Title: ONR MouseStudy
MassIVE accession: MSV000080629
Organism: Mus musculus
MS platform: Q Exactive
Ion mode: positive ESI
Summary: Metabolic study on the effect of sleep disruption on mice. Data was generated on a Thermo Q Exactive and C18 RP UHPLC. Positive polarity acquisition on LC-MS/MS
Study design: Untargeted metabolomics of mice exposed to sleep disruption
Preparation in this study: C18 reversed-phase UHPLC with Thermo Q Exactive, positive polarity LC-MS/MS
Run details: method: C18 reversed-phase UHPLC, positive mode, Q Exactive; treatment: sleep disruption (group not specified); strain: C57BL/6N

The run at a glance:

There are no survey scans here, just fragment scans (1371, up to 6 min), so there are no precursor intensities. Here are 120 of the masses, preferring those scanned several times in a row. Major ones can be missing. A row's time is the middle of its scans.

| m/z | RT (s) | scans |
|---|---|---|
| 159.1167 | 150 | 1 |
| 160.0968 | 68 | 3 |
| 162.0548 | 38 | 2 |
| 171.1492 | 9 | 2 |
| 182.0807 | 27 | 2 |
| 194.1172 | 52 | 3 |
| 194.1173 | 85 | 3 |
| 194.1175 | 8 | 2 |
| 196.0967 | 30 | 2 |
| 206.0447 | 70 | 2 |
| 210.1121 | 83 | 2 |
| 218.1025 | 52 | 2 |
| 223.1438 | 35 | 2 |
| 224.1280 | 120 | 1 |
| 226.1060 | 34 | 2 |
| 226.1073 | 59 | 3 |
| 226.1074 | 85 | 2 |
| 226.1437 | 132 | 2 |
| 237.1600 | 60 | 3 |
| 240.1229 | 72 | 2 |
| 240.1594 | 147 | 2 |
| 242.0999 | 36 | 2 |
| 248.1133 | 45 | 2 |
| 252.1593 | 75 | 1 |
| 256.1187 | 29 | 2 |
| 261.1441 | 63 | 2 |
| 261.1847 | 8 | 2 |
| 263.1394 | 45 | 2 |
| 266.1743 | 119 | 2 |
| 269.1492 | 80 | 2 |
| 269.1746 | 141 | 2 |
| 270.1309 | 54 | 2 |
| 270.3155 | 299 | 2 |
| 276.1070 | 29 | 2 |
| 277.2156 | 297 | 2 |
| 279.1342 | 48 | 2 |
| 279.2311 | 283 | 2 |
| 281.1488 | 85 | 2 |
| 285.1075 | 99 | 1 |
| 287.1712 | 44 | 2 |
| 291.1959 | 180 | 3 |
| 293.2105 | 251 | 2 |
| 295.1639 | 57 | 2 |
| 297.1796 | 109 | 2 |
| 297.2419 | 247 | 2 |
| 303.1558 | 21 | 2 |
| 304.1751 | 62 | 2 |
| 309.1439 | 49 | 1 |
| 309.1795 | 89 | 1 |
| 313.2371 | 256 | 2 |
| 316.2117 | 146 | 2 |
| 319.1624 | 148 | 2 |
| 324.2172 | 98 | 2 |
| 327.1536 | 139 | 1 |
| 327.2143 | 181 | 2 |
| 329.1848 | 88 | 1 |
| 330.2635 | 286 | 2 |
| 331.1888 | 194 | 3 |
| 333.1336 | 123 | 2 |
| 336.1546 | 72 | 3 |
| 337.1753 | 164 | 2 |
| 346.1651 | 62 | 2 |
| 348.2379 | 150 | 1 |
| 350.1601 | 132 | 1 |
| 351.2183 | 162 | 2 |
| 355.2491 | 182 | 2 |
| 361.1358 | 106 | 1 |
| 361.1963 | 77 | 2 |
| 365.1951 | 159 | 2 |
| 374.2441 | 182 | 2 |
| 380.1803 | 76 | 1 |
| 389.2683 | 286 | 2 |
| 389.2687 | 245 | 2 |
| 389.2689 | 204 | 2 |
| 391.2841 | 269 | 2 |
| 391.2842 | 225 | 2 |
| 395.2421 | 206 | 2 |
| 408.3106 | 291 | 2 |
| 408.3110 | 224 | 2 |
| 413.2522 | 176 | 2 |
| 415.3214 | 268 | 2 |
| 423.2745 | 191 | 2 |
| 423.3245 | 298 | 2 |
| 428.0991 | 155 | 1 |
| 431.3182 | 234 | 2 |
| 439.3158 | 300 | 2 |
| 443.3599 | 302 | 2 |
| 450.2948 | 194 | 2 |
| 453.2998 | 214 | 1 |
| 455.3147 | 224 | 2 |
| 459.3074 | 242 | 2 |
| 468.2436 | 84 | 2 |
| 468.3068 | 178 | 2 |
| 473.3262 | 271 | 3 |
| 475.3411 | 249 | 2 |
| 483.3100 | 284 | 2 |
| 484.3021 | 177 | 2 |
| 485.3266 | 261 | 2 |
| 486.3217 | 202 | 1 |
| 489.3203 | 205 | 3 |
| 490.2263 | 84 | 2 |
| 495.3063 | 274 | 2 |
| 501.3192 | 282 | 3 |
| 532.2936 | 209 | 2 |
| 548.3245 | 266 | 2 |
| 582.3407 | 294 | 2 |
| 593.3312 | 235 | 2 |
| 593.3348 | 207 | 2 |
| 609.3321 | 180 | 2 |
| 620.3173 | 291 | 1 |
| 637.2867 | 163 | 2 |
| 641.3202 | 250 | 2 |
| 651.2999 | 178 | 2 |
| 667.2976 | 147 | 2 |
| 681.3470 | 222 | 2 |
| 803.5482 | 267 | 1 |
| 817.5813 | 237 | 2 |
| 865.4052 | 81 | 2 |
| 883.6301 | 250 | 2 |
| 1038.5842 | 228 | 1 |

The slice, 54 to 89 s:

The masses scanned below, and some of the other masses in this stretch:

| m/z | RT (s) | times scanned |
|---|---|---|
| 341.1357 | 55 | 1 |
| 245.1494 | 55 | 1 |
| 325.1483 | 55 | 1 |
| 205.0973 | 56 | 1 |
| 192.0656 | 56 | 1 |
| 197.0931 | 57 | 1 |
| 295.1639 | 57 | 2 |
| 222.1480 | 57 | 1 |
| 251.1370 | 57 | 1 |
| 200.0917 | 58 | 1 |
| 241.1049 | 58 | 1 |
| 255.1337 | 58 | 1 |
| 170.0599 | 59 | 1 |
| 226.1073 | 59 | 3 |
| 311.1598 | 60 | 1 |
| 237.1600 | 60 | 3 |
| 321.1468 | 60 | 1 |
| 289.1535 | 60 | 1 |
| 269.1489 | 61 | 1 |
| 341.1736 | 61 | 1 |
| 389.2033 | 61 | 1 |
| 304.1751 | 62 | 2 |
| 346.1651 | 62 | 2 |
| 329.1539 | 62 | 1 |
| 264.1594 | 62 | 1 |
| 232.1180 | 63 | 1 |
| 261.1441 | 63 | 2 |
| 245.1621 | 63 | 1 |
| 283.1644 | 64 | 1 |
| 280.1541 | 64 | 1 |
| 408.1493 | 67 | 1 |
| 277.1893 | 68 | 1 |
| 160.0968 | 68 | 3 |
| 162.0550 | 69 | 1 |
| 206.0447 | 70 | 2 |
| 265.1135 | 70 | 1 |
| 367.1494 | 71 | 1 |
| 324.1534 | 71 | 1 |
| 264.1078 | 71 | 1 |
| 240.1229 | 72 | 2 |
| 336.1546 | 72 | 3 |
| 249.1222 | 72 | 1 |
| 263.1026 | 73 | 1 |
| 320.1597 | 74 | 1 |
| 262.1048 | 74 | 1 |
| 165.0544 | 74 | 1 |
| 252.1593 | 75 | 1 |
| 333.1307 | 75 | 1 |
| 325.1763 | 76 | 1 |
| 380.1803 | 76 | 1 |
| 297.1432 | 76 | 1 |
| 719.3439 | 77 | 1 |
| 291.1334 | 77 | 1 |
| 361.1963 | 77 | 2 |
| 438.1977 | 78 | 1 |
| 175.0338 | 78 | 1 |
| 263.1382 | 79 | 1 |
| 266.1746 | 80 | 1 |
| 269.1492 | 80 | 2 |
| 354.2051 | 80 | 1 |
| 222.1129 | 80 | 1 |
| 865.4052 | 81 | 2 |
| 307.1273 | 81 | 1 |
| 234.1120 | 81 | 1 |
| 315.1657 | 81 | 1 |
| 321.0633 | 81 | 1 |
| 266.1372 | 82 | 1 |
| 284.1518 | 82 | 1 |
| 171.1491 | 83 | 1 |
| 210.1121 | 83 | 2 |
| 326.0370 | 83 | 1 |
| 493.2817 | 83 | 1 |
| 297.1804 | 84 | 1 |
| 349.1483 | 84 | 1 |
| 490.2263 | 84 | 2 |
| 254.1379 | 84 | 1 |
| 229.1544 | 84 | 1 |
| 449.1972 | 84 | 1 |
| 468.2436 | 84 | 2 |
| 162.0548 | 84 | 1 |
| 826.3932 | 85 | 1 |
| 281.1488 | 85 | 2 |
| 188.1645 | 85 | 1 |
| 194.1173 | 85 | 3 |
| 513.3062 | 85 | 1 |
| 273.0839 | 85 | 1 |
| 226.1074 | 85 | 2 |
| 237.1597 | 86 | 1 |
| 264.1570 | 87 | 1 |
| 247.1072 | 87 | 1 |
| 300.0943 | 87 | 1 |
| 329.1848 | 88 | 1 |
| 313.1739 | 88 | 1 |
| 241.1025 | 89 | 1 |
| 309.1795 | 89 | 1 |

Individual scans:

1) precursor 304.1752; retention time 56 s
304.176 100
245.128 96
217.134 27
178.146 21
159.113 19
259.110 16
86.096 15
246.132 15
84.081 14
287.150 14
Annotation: [M+H]+ of C15H21N5O2; probably N=C(N)NCCCC1NC(=O)C(Cc2ccccc2)NC1=O or a near isomer. Likely class: Carboxylic acids and derivatives.
Fragment ions: 84.081: C5H10N+; 86.096: C5H12N+; 159.113: C7H15N2O2+ (C8H7N3 lost); 178.146: C11H18N2+•; 217.134: C13H17N2O+ (C2H5N3O lost); 245.128: C14H17N2O2+ (CH5N3 lost); 287.150: C15H19N4O2+ (NH3 lost); 304.176: C15H22N5O2+ precursor

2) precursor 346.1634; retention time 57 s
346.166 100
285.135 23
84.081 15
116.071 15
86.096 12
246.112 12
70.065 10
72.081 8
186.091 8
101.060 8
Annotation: Ranked ion formulas (unconfirmed): C19H24NO5+, score 0.56. Assuming C19H24NO5+: fragment formulas: 246.112 C14H16NO3+, 186.091 C12H12NO+, 116.071 C5H10NO2+, 101.060 C5H9O2+, 86.096 C5H12N+, 84.081 C5H10N+, 72.081 C4H10N+, 70.065 C4H8N+.

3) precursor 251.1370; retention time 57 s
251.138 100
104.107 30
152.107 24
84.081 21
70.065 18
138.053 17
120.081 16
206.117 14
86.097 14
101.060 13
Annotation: Ion C11H20N2NaO3+, likely [M+Na]+ of C11H20N2O3; structure open. Likely class: Carboxylic acids and derivatives. A better scan would help confirm this.
Candidates for C11H20N2O3 [M+Na]+, with the chance of each: Leucylproline, CC(C)CC(N)C(=O)N1CCCC1C(=O)O (12%); Pro-ile, CCC(C)C(NC(=O)C1CCCN1)C(=O)O (4%); H-Ile-Pro-OH, CCC(C)C(N)C(=O)N1CCCC1C(=O)O (4%); something else (80%)
Fragment ions: 70.065: C4H8N+ (C7H12NNaO3 lost); 84.081: C5H10N+ (C6H10NNaO3 lost); 86.097: C5H12N+ (C6H8NNaO3 lost); 101.060: C5H9O2+ (C6H11N2NaO lost); 104.107: C5H14NO+ (C6H6NNaO2 lost); 120.081: C8H10N+; 138.053: C5H9NNaO2+ (C6H11NO lost); 152.107: C9H14NO+ (C2H6NNaO2 lost); 251.138: C11H20N2NaO3+ precursor

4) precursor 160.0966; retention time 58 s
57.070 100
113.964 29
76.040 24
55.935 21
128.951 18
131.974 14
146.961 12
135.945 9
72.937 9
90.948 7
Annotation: Ion C7H14NO3+, likely [M+H]+ of C7H13NO3; structure open. Likely class: Carboxylic acids and derivatives. A better scan would help confirm this.
Candidates for C7H13NO3 [M+H]+, with the chance of each: Gly-C5:0, CCCCC(=O)NCC(=O)O (19%); Isovalerylglycine, CC(C)CC(=O)NCC(=O)O (7%); something else (74%)
Fragment ions: 57.070: C4H9+ (C3H5NO3 lost); 76.040: C2H6NO2+ (C5H8O lost)

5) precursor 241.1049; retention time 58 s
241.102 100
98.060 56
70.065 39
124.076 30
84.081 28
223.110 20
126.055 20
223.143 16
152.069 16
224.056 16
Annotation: Low-mass fragments fit 84.081 C5H10N+, 70.065 C4H8N+. Often a marker: 84.081 (lysine or pipecolate immonium), 70.065 (proline immonium); isomers are possible.

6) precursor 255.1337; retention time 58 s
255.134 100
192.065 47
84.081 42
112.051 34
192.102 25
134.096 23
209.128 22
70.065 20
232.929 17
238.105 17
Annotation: Ion C12H19N2O4+, likely [M+H]+ of C12H18N2O4; structure open. Likely class: Carboxylic acids and derivatives.
Fragment ions: 70.065: C4H8N+ (C8H11NO4 lost); 84.081: C5H10N+ (C7H9NO4 lost); 134.096: C9H12N+ (C3H7NO4 lost); 192.065: C10H10NO3+; 192.102: C11H14NO2+ (CH5NO2 lost); 209.128: C11H17N2O2+ (CH2O2 lost); 255.134: C12H19N2O4+ precursor

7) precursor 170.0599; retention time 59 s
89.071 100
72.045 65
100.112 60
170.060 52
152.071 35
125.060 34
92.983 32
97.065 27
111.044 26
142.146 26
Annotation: Ion formula probably C11H8NO+. Possibly formed in the source. Much of the strong signal is not assigned to this ion.

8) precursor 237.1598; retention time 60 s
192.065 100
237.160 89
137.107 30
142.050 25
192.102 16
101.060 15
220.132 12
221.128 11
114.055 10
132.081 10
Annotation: Composition C13H21N2O2+; not identified further. A better scan would help confirm this.

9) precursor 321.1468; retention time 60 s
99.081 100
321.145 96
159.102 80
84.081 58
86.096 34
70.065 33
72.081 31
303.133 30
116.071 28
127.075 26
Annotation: Low-mass fragments fit 159.102 C8H15O3+, 116.071 C5H10NO2+, 86.096 C5H12N+, 84.081 C5H10N+, 72.081 C4H10N+, 70.065 C4H8N+. Often a marker: 86.096 (leucine or isoleucine immonium), 84.081 (lysine or pipecolate immonium), 70.065 (proline immonium); isomers are possible. Ranked ion formulas (unconfirmed): C13H25N2O5S+, score 0.14.

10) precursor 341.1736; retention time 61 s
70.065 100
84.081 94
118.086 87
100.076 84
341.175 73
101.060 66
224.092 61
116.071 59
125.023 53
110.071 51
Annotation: Low-mass fragments fit 118.086 C5H12NO2+, 116.071 C5H10NO2+, 84.081 C5H10N+, 70.065 C4H8N+. Often a marker: 84.081 (lysine or pipecolate immonium), 70.065 (proline immonium); isomers are possible.

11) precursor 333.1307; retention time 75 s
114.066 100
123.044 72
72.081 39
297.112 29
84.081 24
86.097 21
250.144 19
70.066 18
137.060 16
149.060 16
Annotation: Low-mass fragments fit 86.097 C5H12N+, 84.081 C5H10N+, 72.081 C4H10N+, 70.066 C4H8N+. Often a marker: 86.097 (leucine or isoleucine immonium), 84.081 (lysine or pipecolate immonium), 70.066 (proline immonium); isomers are possible.

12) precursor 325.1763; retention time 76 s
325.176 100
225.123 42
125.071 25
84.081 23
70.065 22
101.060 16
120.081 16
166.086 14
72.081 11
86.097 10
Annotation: Ion formula probably C16H25N2O5+. The call may need more than this one scan.
Fragment ions: 70.065: C4H8N+; 72.081: C4H10N+; 84.081: C5H10N+; 86.097: C5H12N+; 101.060: C5H9O2+; 120.081: C8H10N+; 125.071: C6H9N2O+; 166.086: C9H12NO2+ (C7H13NO3 lost); 225.123: C11H17N2O3+ (C5H8O2 lost); 325.176: C16H25N2O5+ precursor

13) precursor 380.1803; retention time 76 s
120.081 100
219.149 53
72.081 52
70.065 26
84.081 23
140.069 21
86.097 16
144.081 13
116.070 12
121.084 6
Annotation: Ion C18H26N3O6+, likely [M+H]+ of C18H25N3O6; structure open.
Candidates for C18H25N3O6 [M+H]+, with the chance of each: Val-Phe-Asp, CC(C)C(N)C(=O)NC(Cc1ccccc1)C(=O)NC(CC(=O)O)C(=O)O (10%); something else (90%)
Fragment ions: 70.065: C4H8N+; 72.081: C4H10N+; 84.081: C5H10N+; 86.097: C5H12N+; 116.070: C5H10NO2+; 120.081: C8H10N+; 144.081: C10H10N+; 219.149: C13H19N2O+ (C5H7NO5 lost)

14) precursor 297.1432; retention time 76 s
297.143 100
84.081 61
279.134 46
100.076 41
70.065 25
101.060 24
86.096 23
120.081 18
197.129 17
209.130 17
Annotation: Ion C14H21N2O5+, likely [M+H]+ of C14H20N2O5; structure open. A better scan would help confirm this.
Fragment ions: 70.065: C4H8N+; 84.081: C5H10N+; 86.096: C5H12N+; 100.076: C5H10NO+ (C9H11NO4 lost); 101.060: C5H9O2+ (C9H12N2O3 lost); 120.081: C8H10N+ (C6H11NO5 lost); 197.129: C10H17N2O2+ (C4H4O3 lost); 279.134: C14H19N2O4+ (H2O lost); 297.143: C14H21N2O5+ precursor

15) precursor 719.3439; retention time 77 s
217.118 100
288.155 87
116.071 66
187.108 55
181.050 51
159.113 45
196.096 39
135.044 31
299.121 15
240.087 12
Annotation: Low-mass fragments fit 116.071 C5H10NO2+.

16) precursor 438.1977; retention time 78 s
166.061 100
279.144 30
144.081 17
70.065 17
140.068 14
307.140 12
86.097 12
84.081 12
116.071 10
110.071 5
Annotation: Ion formula probably C18H32NO11+. A better scan would help confirm this.

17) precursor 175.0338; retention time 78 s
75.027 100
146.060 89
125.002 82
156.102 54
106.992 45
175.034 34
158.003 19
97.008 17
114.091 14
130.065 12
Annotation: No annotation.

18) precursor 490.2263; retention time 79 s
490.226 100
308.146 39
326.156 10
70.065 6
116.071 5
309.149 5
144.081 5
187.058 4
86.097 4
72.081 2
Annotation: Ion formula probably C22H36NO11+. A better scan would help confirm this.
Candidates, with the chance of each: C=CC1C(OC2OC(CO)C(O)C(O)C2O)OC=C(C(=O)OC)C1CC(=O)OCC[N+](C)(C)C as [M]+ (in silico) (9%); C=C(C)CCOC(=O)CC1C(C(=O)OC)=COC(OC2OC(CO)C(O)C(O)C2O)C1=CC as [M+NH4]+ (8%); something else (83%)
Fragment ions: 70.065: C4H8N+; 72.081: C4H10N+; 86.097: C5H12N+; 116.071: C5H10NO2+; 144.081: C10H10N+; 490.226: C22H36NO11+ precursor

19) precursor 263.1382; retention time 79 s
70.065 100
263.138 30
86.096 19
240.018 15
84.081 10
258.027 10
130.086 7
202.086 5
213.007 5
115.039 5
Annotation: Ion C14H19N2O3+, likely [M+H]+ of C14H18N2O3; structure open.
Fragment ions: 70.065: C4H8N+ (C10H11NO3 lost); 84.081: C5H10N+ (C9H9NO3 lost); 86.096: C5H12N+ (C9H7NO3 lost); 115.039: C5H7O3+ (C9H12N2 lost); 130.086: C6H12NO2+ (C8H7NO lost); 202.086: C12H12NO2+ (C2H7NO lost); 263.138: C14H19N2O3+ precursor

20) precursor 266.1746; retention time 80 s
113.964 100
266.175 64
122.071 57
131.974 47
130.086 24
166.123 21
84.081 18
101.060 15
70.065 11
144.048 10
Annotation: Ion C15H24NO3+, likely [M+H]+ of C15H23NO3; structure open.

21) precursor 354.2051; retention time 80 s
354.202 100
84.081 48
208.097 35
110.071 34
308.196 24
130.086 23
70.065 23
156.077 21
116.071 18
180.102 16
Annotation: Ion formula probably C17H28N3O5+.
Fragment ions: 70.065: C4H8N+; 84.081: C5H10N+; 110.071: C5H8N3+; 116.071: C5H10NO2+; 130.086: C6H12NO2+; 156.077: C6H10N3O2+ (C11H18O3 lost); 180.102: C10H14NO2+ (C7H14N2O3 lost); 208.097: C11H14NO3+ (C6H14N2O2 lost); 308.196: C16H26N3O3+ (CH2O2 lost); 354.202: C17H28N3O5+ precursor

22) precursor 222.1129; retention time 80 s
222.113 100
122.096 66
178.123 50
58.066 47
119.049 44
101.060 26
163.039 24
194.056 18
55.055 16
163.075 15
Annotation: Ion C12H16NO3+, likely [M+H]+ of C12H15NO3; structure open. A better scan would help confirm this.
Fragment ions: 55.055: C4H7+ (C8H9NO3 lost); 58.066: C3H8N+ (C9H8O3 lost); 101.060: C5H9O2+ (C7H7NO lost); 119.049: C8H7O+ (C4H9NO2 lost); 122.096: C8H12N+ (C4H4O3 lost); 163.039: C9H7O3+ (C3H9N lost); 163.075: C10H11O2+ (C2H5NO lost); 178.123: C11H16NO+ (CO2 lost); 222.113: C12H16NO3+ precursor

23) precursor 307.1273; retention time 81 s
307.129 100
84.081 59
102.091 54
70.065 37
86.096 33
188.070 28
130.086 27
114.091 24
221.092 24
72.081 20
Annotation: Ion C15H19N2O5+, likely [M+H]+ of C15H18N2O5; structure open. Likely class: Carboxylic acids and derivatives.
Candidates for C15H18N2O5 [M+H]+, with the chance of each: CC(O)C(NC(Cc1c[nH]c2ccccc12)C(=O)O)C(=O)O (36%); something else (64%)
Fragment ions: 70.065: C4H8N+; 72.081: C4H10N+; 84.081: C5H10N+; 86.096: C5H12N+; 102.091: C5H12NO+; 114.091: C6H12NO+ (C9H7NO4 lost); 130.086: C6H12NO2+ (C9H7NO3 lost); 188.070: C11H10NO2+ (C4H9NO3 lost); 221.092: C11H13N2O3+ (C4H6O2 lost); 307.129: C15H19N2O5+ precursor

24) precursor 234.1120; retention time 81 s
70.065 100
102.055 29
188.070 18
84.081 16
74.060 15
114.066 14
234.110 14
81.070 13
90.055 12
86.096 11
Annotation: Ion formula probably C13H16NO3+. Possibly formed in the source.
Fragment ions: 70.065: C4H8N+ (C9H8O3 lost); 74.060: C3H8NO+ (C10H8O2 lost); 81.070: C6H9+ (C7H7NO3 lost); 84.081: C5H10N+ (C8H6O3 lost); 86.096: C5H12N+ (C8H4O3 lost); 90.055: C3H8NO2+ (C10H8O lost); 102.055: C4H8NO2+ (C9H8O lost); 188.070: C11H10NO2+ (C2H6O lost); 234.110: C13H16NO3+ precursor

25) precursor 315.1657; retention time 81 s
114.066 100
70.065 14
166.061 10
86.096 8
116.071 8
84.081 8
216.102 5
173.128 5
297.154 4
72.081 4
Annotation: Ranked ion formulas (unconfirmed): C13H23N4O5+, score 0.80. If right, neutral C13H22N4O5, [M+H]+. Assuming C13H23N4O5+: fragments: 297.154 C13H21N4O4+, 173.128 C8H17N2O2+, 166.061 C7H8N3O2+, 114.066 C4H8N3O+, 86.096 C5H12N+, 84.081 C5H10N+, 72.081 C4H10N+, 70.065 C4H8N+.

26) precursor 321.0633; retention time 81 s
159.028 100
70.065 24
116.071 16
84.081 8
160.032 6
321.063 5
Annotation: Tentatively 5'-Methylthioinosine, CSCC1OC(n2cnc3c(=O)[nH]cnc32)C(O)C1O or a related isomer (C11H14N4O4S, [M+Na]+).
Candidates for C11H14N4O4S [M+Na]+, with the chance of each: 5'-Methylthioinosine, CSCC1OC(n2cnc3c(=O)[nH]cnc32)C(O)C1O (24%); CC1(n2cnc3c(=O)[nH]cnc32)OC(CO)C(O)C1S (6%); something else (70%)
Fragment ions: 70.065: C4H8N+; 84.081: C5H10N+; 116.071: C5H10NO2+; 159.028: C5H4N4NaO+ (C6H10O3S lost); 321.063: C11H14N4NaO4S+ precursor

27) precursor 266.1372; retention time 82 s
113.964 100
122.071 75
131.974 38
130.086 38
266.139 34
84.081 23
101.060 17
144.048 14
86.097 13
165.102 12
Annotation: Ion formula probably C14H20NO4+. A better scan would help confirm this.

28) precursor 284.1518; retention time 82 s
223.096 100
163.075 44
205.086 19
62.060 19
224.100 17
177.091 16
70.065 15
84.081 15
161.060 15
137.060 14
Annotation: Low-mass fragments fit 84.081 C5H10N+, 70.065 C4H8N+, 62.060 C2H8NO+. Often a marker: 70.065 (proline immonium); isomers are possible.

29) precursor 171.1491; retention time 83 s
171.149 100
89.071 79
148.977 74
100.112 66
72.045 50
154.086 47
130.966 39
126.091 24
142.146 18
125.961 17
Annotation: Ion C9H19N2O+, likely [M+H]+ of C9H18N2O; structure open.
Candidates for C9H18N2O [M+H]+, with the chance of each: 3-Cyclohexyl-1,1-dimethylurea, CN(C)C(=O)NC1CCCCC1 (12%); 1-Cyclohexyl-3-ethylurea, CCNC(=O)NC1CCCCC1 (3%); something else (85%)
Fragment ions: 72.045: C3H6NO+ (C6H13N lost); 89.071: C3H9N2O+ (C6H10 lost); 100.112: C6H14N+ (C3H5NO lost); 126.091: C7H12NO+ (C2H7N lost); 171.149: C9H19N2O+ precursor

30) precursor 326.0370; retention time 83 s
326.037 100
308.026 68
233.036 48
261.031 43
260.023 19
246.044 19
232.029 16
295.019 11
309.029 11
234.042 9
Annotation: [M+H]+ of C11H11N5O3S2, probably Urothion, CSc1c(C(O)CO)sc2nc3nc(N)[nH]c(=O)c3nc12. Likely class: Pteridines and derivatives.
Candidates for C11H11N5O3S2 [M+H]+, with the chance of each: Urothion, CSc1c(C(O)CO)sc2nc3nc(N)[nH]c(=O)c3nc12 (77%); something else (23%)
Fragment ions: 232.029: C9H6N5OS+ (C2H6O2S lost); 246.044: C10H8N5OS+ (CH4O2S lost); 260.023: C10H6N5O2S+; 261.031: C10H7N5O2S+•; 295.019: C10H9N5O2S2+•; 308.026: C11H10N5O2S2+ (H2O lost); 326.037: C11H12N5O3S2+ precursor

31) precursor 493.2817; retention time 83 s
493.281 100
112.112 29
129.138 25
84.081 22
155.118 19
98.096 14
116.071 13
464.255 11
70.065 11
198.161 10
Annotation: Tentatively O=C1C2c3cc(ccc3OC2c2ccc(O)cc2)C2CC(O)=NCCCN1CCCCNCCCN2 or a related isomer (C28H36N4O4, [M+H]+).
Candidates for C28H36N4O4 [M+H]+, with the chance of each: O=C1C2c3cc(ccc3OC2c2ccc(O)cc2)C2CC(O)=NCCCN1CCCCNCCCN2 (41%); O=C1CC2NCCCNCCCCN(CCCN1)C(=O)C=Cc1ccc(O)c(c1)Oc1ccc2cc1 (9%); O=C1CC2NCCCNCCCCN(CCCN1)C(=O)C1c3c(cccc32)OC1c1ccc(O)cc1 (6%); something else (44%)
Fragment ions: 70.065: C4H8N+; 84.081: C5H10N+; 98.096: C6H12N+; 112.112: C7H14N+; 116.071: C5H10NO2+; 129.138: C7H17N2+; 155.118: C8H15N2O+; 198.161: C10H20N3O+; 464.255: C27H34N3O4+ (CH3N lost); 493.281: C28H37N4O4+ precursor

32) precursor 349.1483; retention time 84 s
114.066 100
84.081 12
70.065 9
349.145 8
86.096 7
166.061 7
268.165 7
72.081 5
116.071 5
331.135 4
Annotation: Low-mass fragments fit 86.096 C5H12N+, 84.081 C5H10N+, 70.065 C4H8N+.

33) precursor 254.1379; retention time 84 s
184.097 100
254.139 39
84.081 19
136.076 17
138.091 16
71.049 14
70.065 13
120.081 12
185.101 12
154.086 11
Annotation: Ion formula probably C13H20NO4+.
Fragment ions: 70.065: C4H8N+ (C9H12O4 lost); 71.049: C4H7O+ (C9H13NO3 lost); 84.081: C5H10N+ (C8H10O4 lost); 120.081: C8H10N+ (C5H10O4 lost); 136.076: C8H10NO+ (C5H10O3 lost); 138.091: C8H12NO+ (C5H8O3 lost); 154.086: C8H12NO2+ (C5H8O2 lost); 184.097: C9H14NO3+ (C4H6O lost); 254.139: C13H20NO4+ precursor

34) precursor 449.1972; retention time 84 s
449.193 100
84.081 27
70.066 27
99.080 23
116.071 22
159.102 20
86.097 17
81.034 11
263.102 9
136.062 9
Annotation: Low-mass fragments fit 159.102 C8H15O3+, 116.071 C5H10NO2+, 86.097 C5H12N+, 84.081 C5H10N+, 70.066 C4H8N+. Often a marker: 86.097 (leucine or isoleucine immonium), 84.081 (lysine or pipecolate immonium), 70.066 (proline immonium); isomers are possible.

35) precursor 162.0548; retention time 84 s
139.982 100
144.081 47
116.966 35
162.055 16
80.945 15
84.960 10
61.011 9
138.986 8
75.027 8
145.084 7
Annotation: Composition C9H8NO2+; not identified further. A better scan would help confirm this. Much of the strong signal is not assigned to this ion.

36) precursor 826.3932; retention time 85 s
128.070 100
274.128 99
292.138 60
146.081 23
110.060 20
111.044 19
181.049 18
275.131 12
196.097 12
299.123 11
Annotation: Low-mass fragments fit 146.081 C6H12NO3+.

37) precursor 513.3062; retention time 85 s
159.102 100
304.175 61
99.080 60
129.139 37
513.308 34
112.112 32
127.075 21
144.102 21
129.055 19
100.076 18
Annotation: Low-mass fragments fit 129.139 C7H17N2+, 112.112 C7H14N+, 100.076 C5H10NO+. Ranked ion formulas (unconfirmed): C28H41N4O5+, score 0.21.

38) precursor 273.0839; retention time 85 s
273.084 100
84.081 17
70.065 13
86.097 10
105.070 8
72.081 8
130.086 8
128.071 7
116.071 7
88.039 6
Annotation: Low-mass fragments fit 116.071 C5H10NO2+, 105.070 C8H9+, 88.039 C3H6NO2+, 86.097 C5H12N+, 84.081 C5H10N+, 72.081 C4H10N+, 70.065 C4H8N+. Often a marker: 86.097 (leucine or isoleucine immonium), 84.081 (lysine or pipecolate immonium), 70.065 (proline immonium); isomers are possible.

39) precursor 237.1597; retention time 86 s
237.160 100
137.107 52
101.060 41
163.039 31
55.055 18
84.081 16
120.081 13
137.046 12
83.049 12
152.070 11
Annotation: Ion formula probably C13H21N2O2+.
Fragment ions: 55.055: C4H7+ (C9H14N2O2 lost); 83.049: C5H7O+ (C8H14N2O lost); 84.081: C5H10N+ (C8H11NO2 lost); 101.060: C5H9O2+ (C8H12N2 lost); 120.081: C8H10N+ (C5H11NO2 lost); 137.107: C8H13N2+ (C5H8O2 lost); 152.070: C8H10NO2+ (C5H11N lost); 237.160: C13H21N2O2+ precursor

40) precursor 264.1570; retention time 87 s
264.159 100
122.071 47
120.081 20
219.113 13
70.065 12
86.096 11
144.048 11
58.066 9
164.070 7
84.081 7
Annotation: Ion formula probably C15H22NO3+.
Fragment ions: 58.066: C3H8N+; 70.065: C4H8N+ (C11H14O3 lost); 84.081: C5H10N+ (C10H12O3 lost); 86.096: C5H12N+ (C10H10O3 lost); 120.081: C8H10N+ (C7H12O3 lost); 164.070: C9H10NO2+ (C6H12O lost); 264.159: C15H22NO3+ precursor

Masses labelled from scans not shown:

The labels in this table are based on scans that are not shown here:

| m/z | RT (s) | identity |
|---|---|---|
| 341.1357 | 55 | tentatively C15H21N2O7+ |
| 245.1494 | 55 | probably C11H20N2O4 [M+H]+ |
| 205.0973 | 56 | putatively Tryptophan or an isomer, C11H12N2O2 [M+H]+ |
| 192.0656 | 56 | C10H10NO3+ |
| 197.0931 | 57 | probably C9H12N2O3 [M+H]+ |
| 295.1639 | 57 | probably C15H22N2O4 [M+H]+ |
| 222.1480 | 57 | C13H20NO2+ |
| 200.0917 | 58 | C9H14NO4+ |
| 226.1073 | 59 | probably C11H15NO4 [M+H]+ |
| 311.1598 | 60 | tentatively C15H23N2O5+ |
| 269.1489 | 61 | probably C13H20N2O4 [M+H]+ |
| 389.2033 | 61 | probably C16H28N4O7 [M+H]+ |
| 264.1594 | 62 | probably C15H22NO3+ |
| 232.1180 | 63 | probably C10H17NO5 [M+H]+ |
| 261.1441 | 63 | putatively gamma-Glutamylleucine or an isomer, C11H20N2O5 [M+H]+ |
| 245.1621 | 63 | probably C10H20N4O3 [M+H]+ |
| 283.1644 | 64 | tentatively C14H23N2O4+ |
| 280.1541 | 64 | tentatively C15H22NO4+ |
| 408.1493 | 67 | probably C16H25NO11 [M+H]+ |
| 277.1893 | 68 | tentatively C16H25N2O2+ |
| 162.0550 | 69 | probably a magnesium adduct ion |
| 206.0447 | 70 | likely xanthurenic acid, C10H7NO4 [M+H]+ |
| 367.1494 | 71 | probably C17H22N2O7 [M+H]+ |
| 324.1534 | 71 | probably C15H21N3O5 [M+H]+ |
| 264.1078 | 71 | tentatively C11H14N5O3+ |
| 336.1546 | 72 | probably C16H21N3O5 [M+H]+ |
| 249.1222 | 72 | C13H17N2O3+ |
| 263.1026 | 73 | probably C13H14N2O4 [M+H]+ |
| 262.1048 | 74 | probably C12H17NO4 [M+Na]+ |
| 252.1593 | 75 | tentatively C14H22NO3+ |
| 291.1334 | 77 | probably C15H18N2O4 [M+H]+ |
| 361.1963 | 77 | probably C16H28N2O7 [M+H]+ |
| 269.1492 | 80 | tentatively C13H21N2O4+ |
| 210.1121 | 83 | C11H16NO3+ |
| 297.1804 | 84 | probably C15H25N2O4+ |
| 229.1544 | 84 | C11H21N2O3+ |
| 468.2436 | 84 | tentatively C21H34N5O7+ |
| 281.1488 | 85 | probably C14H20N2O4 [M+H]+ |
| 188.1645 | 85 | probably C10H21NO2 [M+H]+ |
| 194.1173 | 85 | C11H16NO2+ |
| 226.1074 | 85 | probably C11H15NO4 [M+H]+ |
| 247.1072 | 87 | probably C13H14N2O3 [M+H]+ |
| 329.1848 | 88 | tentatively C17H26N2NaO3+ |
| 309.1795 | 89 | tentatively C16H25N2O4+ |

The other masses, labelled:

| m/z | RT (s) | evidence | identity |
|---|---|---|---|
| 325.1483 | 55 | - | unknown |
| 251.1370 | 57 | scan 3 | probably C11H20N2O3 [M+Na]+ |
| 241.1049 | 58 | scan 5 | unknown |
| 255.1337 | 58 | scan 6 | probably C12H18N2O4 [M+H]+ |
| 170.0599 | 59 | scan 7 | tentatively C11H8NO+ (the spectrum may be mixed) |
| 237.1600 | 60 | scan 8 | probably C13H21N2O2+ |
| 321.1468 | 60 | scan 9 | unknown |
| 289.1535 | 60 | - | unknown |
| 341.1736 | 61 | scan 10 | unknown |
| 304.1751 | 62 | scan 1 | likely N=C(N)NCCCC1NC(=O)C(Cc2ccccc2)NC1=O or an isomer, C15H21N5O2 [M+H]+ |
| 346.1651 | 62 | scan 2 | unknown |
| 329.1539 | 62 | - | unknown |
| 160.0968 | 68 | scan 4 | probably C7H13NO3 [M+H]+ |
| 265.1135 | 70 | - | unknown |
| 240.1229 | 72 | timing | probably [M+H]+ of the molecule that gives 262.1048 (C12H17NO4) |
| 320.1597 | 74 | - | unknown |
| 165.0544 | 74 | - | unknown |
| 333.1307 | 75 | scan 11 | unknown |
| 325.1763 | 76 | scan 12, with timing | probably [M+H-2H2O]+ of the molecule that gives 361.1963 (C16H28N2O7) |
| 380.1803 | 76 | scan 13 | probably C18H25N3O6 [M+H]+ |
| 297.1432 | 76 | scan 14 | probably C14H20N2O5 [M+H]+ |
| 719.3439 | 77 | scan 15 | unknown |
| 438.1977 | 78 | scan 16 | tentatively C18H32NO11+ |
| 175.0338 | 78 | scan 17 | unknown |
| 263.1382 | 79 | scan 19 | probably C14H18N2O3 [M+H]+ |
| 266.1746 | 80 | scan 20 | probably C15H23NO3 [M+H]+ |
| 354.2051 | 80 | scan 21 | tentatively C17H28N3O5+ |
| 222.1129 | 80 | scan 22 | probably C12H15NO3 [M+H]+ |
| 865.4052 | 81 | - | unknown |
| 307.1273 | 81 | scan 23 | probably C15H18N2O5 [M+H]+ |
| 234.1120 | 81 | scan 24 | tentatively C13H16NO3+ |
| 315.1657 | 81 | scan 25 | unknown |
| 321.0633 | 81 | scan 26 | tentatively 5'-Methylthioinosine or an isomer, C11H14N4O4S [M+Na]+ |
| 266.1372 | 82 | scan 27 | tentatively C14H20NO4+ |
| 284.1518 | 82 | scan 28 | unknown |
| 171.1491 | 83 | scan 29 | probably C9H18N2O [M+H]+ |
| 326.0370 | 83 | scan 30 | likely Urothion, C11H11N5O3S2 [M+H]+ |
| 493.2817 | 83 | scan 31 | tentatively O=C1C2c3cc(ccc3OC2c2ccc(O)cc2)C2CC(O)=NCCCN1CCCCNCCCN2 or an isomer, C28H36N4O4 [M+H]+ |
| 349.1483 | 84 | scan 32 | unknown |
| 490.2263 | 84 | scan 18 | tentatively C22H36NO11+ |
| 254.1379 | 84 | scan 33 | tentatively C13H20NO4+ |
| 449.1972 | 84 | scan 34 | unknown |
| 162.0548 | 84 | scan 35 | probably C9H8NO2+ (the spectrum may be mixed) |
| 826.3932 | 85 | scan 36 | unknown |
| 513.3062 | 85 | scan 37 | unknown |
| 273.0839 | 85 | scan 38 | unknown |
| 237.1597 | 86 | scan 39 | tentatively C13H21N2O2+ |
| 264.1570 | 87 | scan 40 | tentatively C15H22NO3+ |
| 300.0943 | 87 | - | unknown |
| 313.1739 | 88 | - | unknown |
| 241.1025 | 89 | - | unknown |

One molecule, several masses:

- At 74 s, 2 masses probably come from one molecule, C12H17NO4: 262.1048 [M+Na]+ and 240.1229 [M+H]+.
- At 77 s, 2 masses probably come from one molecule, C16H28N2O7: 361.1963 [M+H]+ and 325.1763 [M+H-2H2O]+.